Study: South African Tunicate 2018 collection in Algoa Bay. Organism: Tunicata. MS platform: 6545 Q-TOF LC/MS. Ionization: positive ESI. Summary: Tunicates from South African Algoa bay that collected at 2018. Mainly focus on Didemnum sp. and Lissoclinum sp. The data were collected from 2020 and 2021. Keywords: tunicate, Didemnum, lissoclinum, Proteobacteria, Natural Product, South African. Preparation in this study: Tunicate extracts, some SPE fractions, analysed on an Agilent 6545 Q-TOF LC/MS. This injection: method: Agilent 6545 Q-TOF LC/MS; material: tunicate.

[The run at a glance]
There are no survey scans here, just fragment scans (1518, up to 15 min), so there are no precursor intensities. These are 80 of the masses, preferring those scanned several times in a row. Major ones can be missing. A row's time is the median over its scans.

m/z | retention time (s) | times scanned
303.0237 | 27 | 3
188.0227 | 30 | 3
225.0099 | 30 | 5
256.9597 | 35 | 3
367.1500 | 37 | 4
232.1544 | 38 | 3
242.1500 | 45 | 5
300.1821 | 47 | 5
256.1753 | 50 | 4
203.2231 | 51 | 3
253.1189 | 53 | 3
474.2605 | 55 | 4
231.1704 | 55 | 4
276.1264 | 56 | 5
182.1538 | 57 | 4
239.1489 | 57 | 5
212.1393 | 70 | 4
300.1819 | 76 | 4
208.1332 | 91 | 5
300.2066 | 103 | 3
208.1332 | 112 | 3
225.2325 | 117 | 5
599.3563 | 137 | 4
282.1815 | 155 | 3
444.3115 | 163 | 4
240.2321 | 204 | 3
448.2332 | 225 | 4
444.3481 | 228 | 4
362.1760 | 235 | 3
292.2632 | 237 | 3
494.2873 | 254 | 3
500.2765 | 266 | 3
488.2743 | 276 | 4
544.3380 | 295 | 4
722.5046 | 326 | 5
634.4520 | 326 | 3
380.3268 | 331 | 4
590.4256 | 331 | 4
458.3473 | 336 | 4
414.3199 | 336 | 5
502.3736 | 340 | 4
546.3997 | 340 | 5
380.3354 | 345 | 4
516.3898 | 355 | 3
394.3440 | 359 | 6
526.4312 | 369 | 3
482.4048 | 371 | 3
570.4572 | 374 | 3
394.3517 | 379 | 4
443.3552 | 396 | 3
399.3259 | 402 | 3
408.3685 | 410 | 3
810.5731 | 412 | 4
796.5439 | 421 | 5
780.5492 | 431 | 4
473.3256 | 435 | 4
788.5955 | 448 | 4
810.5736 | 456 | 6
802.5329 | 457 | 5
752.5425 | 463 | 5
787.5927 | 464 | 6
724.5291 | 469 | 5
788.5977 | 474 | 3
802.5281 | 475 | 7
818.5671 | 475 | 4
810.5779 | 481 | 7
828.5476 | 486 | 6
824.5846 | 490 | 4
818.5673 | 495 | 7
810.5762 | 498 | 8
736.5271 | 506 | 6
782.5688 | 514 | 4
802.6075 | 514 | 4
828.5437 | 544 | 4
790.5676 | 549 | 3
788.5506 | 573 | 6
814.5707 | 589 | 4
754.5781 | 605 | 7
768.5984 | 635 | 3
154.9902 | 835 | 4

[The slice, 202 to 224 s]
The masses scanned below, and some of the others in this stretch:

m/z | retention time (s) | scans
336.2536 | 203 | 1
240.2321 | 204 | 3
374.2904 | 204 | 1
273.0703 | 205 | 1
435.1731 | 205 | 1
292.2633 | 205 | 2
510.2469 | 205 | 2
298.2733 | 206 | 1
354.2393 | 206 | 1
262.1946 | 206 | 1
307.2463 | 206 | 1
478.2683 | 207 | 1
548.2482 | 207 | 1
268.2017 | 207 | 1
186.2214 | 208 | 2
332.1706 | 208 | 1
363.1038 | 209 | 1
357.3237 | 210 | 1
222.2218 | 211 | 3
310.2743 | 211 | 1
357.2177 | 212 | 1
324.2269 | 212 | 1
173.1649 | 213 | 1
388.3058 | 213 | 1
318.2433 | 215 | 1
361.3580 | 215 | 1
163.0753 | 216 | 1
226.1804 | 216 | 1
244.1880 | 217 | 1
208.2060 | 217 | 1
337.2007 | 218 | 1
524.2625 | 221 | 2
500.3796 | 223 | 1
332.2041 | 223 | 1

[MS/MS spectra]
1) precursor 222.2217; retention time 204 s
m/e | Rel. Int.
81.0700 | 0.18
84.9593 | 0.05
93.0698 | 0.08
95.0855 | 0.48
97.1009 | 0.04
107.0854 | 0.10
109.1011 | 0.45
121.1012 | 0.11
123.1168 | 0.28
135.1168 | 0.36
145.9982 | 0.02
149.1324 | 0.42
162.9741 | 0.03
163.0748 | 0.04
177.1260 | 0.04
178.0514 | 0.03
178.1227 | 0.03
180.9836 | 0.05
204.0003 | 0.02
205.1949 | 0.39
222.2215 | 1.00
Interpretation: Ion formula C15H28N+; adduct and structure open. (p = 1.00).
Peaks:
81.0700: C6H9+
93.0698: C7H9+
95.0855: C7H11+
97.1009: C7H13+
107.0854: C8H11+
109.1011: C8H13+
121.1012: C9H13+
123.1168: C9H15+
135.1168: C10H15+
149.1324: C11H17+
205.1949: C15H25+
222.2215: precursor

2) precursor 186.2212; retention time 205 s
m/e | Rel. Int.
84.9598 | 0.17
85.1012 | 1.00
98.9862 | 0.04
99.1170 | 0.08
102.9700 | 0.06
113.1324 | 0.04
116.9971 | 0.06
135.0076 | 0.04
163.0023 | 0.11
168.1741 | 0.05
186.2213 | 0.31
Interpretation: Ion formula C12H28N+; adduct and structure open. (p = 0.99).
Peaks:
85.1012: C6H13+
99.1170: C7H15+
113.1324: C8H17+
186.2213: precursor

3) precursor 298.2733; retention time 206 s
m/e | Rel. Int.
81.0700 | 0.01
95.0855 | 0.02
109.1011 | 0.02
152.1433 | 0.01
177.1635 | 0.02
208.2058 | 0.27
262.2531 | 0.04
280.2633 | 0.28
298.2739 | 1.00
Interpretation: Ion C18H36NO2+, likely [M+H]+ of C18H35NO2; structure open. (p = 0.79).
Chance of each structure for C18H35NO2 [M+H]+:
Lepadin D, CCCC(O)CCCCC1CCCC2NC(C)C(O)CC12 (0.41)
CC1(C)CN(C2CC(C(C)(C)C)CCC2O)CC(C)(C)O1 (0.19)
CC(=O)C(C)CCCCCCCCC1CCC(O)C(C)N1 (0.04)
CC1CCCC(C(O)C2CC(C)(C)OC2(C)C)(N(C)C)C1 (0.03)
something else (0.33)
Peaks:
81.0700: C6H9+
95.0855: C7H11+
109.1011: C8H13+
152.1433: C10H18N+
208.2058: C14H26N+
262.2531: C18H32N+
280.2633: C18H34NO+
298.2739: precursor

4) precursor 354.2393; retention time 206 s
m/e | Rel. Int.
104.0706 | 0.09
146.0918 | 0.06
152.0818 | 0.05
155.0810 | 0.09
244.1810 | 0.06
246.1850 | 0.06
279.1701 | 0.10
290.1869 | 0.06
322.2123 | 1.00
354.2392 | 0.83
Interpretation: Mass differences fit CH4O to 322.2123. Fragments with one fitting formula: 152.0818 C7H10N3O+, 146.0918 C5H12N3O2+, 104.0706 C4H10NO2+. Ranked ion formulas (unconfirmed): C18H32N3O4+, score 0.30. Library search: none.

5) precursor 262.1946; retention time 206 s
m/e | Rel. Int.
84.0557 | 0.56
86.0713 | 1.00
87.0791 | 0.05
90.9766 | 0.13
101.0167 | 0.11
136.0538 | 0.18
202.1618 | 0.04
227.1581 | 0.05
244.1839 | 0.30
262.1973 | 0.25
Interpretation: Mass differences fit H2O to 244.1839. Fragments with one fitting formula: 86.0713 C3H8N3+. Ranked ion formulas (unconfirmed): C12H28N3OS+, score 0.25. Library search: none.

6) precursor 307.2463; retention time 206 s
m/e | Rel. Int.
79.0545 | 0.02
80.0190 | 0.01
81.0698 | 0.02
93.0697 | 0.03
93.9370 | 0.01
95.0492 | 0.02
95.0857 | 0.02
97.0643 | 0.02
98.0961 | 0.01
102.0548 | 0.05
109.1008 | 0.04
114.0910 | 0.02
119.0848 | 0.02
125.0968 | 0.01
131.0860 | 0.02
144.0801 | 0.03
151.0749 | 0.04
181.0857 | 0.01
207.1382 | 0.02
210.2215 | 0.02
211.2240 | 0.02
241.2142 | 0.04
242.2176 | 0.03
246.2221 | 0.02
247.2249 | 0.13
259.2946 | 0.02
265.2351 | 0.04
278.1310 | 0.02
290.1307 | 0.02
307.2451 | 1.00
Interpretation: Mass differences fit C2H2O to 265.2351, C2H4O2 to 247.2249. Fragments with one fitting formula: 119.0848 C9H11+, 109.1008 C8H13+, 102.0548 C4H8NO2+, 98.0961 C6H12N+, 95.0857 C7H11+, 95.0492 C6H7O+, 93.0697 C7H9+, 81.0698 C6H9+, 79.0545 C6H7+. No confident formula. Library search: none.

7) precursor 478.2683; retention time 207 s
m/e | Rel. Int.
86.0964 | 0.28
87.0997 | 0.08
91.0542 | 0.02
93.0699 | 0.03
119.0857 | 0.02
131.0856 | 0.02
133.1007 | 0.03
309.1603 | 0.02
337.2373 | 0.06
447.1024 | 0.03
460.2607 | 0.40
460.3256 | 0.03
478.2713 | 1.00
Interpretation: Fragments with one fitting formula: 133.1007 C10H13+, 93.0699 C7H9+, 86.0964 C5H12N+. Commonly read as 86.0964 (leucine or isoleucine immonium), though other structures fit. Ranked ion formulas (unconfirmed): C28H36N3O4+, score 0.24. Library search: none.

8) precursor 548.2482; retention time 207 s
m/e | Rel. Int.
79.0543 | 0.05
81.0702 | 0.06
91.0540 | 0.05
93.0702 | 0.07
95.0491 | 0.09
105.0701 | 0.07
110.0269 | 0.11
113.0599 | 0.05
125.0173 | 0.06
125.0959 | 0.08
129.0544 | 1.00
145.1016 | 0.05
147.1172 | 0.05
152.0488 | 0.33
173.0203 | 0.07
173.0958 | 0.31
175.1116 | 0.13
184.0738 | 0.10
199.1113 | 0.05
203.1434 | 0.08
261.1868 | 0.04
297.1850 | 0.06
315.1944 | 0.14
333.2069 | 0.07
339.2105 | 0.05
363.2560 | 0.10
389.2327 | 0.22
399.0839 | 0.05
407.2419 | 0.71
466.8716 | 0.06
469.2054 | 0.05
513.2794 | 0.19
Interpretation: Best ion formula, uncertain: C28H38NO10+. (p = 0.59).
Peaks:
79.0543: C6H7+
81.0702: C6H9+
91.0540: C7H7+
93.0702: C7H9+
95.0491: C6H7O+
105.0701: C8H9+
113.0599: C6H9O2+
125.0959: C8H13O+
129.0544: C6H9O3+
145.1016: C11H13+
147.1172: C11H15+
152.0488: C11H6N+
173.0958: C12H13O+
175.1116: C12H15O+
199.1113: C14H15O+
203.1434: C14H19O+
297.1850: C20H25O2+
315.1944: C20H27O3+
333.2069: C20H29O4+
339.2105: C26H27+
389.2327: C23H33O5+
407.2419: C23H35O6+
469.2054: C23H33O10+

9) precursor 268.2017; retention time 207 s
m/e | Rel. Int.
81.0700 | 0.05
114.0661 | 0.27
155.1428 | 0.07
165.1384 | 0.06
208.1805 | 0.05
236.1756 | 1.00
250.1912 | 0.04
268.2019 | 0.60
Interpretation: Ion C14H26N3O2+, likely [M+H]+ of C14H25N3O2; structure open. (p = 0.81).
Peaks:
81.0700: C6H9+
114.0661: C4H8N3O+
155.1428: C10H19O+
165.1384: C10H17N2+
208.1805: C12H22N3+
236.1756: C13H22N3O+
250.1912: C14H24N3O+
268.2019: precursor

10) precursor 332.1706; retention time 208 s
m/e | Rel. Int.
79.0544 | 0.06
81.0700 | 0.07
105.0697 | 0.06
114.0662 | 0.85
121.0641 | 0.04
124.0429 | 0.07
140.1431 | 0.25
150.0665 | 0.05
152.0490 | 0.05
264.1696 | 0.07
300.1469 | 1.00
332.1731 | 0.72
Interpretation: Fragments with one fitting formula: 140.1431 C9H18N+, 114.0662 C4H8N3O+, 105.0697 C8H9+, 81.0700 C6H9+, 79.0544 C6H7+. No confident formula. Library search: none.

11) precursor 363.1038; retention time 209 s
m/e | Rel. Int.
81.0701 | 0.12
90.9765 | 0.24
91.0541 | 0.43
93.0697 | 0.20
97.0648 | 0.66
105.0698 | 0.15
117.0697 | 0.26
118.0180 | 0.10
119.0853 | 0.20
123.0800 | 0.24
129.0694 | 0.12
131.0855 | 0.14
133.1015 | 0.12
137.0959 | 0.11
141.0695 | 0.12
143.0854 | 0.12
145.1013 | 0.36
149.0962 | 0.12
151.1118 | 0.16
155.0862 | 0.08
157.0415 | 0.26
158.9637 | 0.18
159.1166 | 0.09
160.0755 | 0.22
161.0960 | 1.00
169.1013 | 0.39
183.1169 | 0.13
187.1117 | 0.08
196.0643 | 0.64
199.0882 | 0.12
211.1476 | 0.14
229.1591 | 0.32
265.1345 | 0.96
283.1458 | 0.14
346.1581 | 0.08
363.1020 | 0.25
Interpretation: Mass differences fit SO3 to 283.1458. Fragments with one fitting formula: 169.1013 C13H13+, 159.1166 C12H15+, 151.1118 C10H15O+, 149.0962 C10H13O+, 145.1013 C11H13+, 143.0854 C11H11+, 141.0695 C11H9+, 137.0959 C9H13O+, 133.1015 C10H13+, 131.0855 C10H11+, 129.0694 C10H9+, 119.0853 C9H11+, 117.0697 C9H9+, 105.0698 C8H9+, 97.0648 C6H9O+, 93.0697 C7H9+, 91.0541 C7H7+, 81.0701 C6H9+. Commonly read as 91.0541 (benzyl or tropylium), though other structures fit. Ranked ion formulas (unconfirmed): C17H20ClN4OS+, score 0.30; C19H21Cl2N2O+, score 0.09. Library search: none.

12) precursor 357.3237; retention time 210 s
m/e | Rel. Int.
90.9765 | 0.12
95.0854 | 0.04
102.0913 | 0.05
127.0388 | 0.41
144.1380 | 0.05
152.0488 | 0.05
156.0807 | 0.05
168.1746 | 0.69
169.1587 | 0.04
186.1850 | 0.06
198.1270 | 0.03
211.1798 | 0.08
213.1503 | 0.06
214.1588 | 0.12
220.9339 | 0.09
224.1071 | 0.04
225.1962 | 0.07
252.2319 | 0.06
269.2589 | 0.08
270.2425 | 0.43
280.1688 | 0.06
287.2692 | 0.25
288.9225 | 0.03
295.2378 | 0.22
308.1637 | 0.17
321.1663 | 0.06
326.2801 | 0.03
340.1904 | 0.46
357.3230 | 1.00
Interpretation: Fragments with one fitting formula: 168.1746 C11H22N+, 156.0807 C11H10N+, 127.0388 C6H7O3+, 102.0913 C5H12NO+, 95.0854 C7H11+. No confident formula. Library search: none.

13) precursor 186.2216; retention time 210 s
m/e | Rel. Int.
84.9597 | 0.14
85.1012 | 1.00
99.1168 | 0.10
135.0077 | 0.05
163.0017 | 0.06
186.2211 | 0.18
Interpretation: Ion formula C12H28N+; adduct and structure open. (p = 0.99).
Peaks:
85.1012: C6H13+
99.1168: C7H15+
186.2211: precursor

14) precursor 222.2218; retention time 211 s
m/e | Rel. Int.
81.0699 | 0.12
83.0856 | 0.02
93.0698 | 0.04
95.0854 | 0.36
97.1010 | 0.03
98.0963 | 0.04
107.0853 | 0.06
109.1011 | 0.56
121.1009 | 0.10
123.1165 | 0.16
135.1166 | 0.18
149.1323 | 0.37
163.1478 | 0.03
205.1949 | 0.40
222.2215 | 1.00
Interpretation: Ion formula C15H28N+; adduct and structure open. (p = 1.00).
Peaks:
81.0699: C6H9+
83.0856: C6H11+
93.0698: C7H9+
95.0854: C7H11+
97.1010: C7H13+
98.0963: C6H12N+
107.0853: C8H11+
109.1011: C8H13+
121.1009: C9H13+
123.1165: C9H15+
135.1166: C10H15+
149.1323: C11H17+
163.1478: C12H19+
205.1949: C15H25+
222.2215: precursor

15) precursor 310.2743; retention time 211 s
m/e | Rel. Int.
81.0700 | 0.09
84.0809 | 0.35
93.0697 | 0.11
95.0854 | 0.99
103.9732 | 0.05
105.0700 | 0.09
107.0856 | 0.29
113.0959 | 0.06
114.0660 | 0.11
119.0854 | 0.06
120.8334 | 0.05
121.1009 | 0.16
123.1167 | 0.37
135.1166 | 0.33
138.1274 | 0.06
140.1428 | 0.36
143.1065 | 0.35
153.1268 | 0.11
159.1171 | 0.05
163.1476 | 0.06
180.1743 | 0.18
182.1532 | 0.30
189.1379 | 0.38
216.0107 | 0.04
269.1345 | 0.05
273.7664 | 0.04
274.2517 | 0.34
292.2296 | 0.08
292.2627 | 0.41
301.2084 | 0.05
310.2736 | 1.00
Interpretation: Ion formula C19H36NO2+; adduct and structure open. (p = 0.98).
Peaks:
81.0700: C6H9+
84.0809: C5H10N+
93.0697: C7H9+
95.0854: C7H11+
105.0700: C8H9+
107.0856: C8H11+
113.0959: C7H13O+
119.0854: C9H11+
121.1009: C9H13+
123.1167: C9H15+
135.1166: C10H15+
138.1274: C9H16N+
140.1428: C9H18N+
143.1065: C8H15O2+
153.1268: C10H17O+
159.1171: C12H15+
163.1476: C12H19+
180.1743: C12H22N+
182.1532: C11H20NO+
274.2517: C19H32N+
292.2627: C19H34NO+
310.2736: precursor

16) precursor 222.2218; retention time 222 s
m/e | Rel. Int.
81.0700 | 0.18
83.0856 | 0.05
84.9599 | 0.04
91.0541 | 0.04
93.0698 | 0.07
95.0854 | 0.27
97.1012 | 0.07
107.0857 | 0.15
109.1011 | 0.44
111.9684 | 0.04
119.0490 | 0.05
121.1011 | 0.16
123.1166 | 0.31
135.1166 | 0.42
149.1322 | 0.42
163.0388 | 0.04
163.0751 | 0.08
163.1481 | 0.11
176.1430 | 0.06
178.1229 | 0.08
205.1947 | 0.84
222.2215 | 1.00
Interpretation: Ion formula C15H28N+; adduct and structure open. (p = 1.00).
Peaks:
81.0700: C6H9+
83.0856: C6H11+
91.0541: C7H7+
93.0698: C7H9+
95.0854: C7H11+
97.1012: C7H13+
107.0857: C8H11+
109.1011: C8H13+
121.1011: C9H13+
123.1166: C9H15+
135.1166: C10H15+
149.1322: C11H17+
163.1481: C12H19+
205.1947: C15H25+
222.2215: precursor

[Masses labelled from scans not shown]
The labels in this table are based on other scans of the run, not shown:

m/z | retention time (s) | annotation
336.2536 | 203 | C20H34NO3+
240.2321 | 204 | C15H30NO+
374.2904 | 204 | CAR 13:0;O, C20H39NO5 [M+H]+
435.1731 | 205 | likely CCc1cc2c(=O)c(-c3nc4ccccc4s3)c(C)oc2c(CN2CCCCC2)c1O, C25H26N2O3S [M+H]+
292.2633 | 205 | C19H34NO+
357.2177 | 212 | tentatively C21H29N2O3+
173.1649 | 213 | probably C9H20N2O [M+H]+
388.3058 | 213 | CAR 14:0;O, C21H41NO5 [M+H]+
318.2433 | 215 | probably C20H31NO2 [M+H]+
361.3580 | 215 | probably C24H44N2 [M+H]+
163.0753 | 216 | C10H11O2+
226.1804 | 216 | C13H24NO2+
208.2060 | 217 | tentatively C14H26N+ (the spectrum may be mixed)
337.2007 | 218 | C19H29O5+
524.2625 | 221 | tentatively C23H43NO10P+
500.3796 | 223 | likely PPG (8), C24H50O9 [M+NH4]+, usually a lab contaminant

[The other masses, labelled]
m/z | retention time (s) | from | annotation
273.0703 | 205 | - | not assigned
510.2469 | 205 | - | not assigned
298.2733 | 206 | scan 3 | probably C18H35NO2 [M+H]+
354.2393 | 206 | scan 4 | not assigned
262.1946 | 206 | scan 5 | not assigned
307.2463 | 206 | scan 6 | not assigned
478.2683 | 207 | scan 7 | not assigned
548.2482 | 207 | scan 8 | tentatively C28H38NO10+
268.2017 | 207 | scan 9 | probably C14H25N3O2 [M+H]+
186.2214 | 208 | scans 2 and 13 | C12H28N+
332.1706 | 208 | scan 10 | not assigned
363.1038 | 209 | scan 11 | not assigned
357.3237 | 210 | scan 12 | not assigned
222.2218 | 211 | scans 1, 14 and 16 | C15H28N+
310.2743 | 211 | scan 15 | C19H36NO2+
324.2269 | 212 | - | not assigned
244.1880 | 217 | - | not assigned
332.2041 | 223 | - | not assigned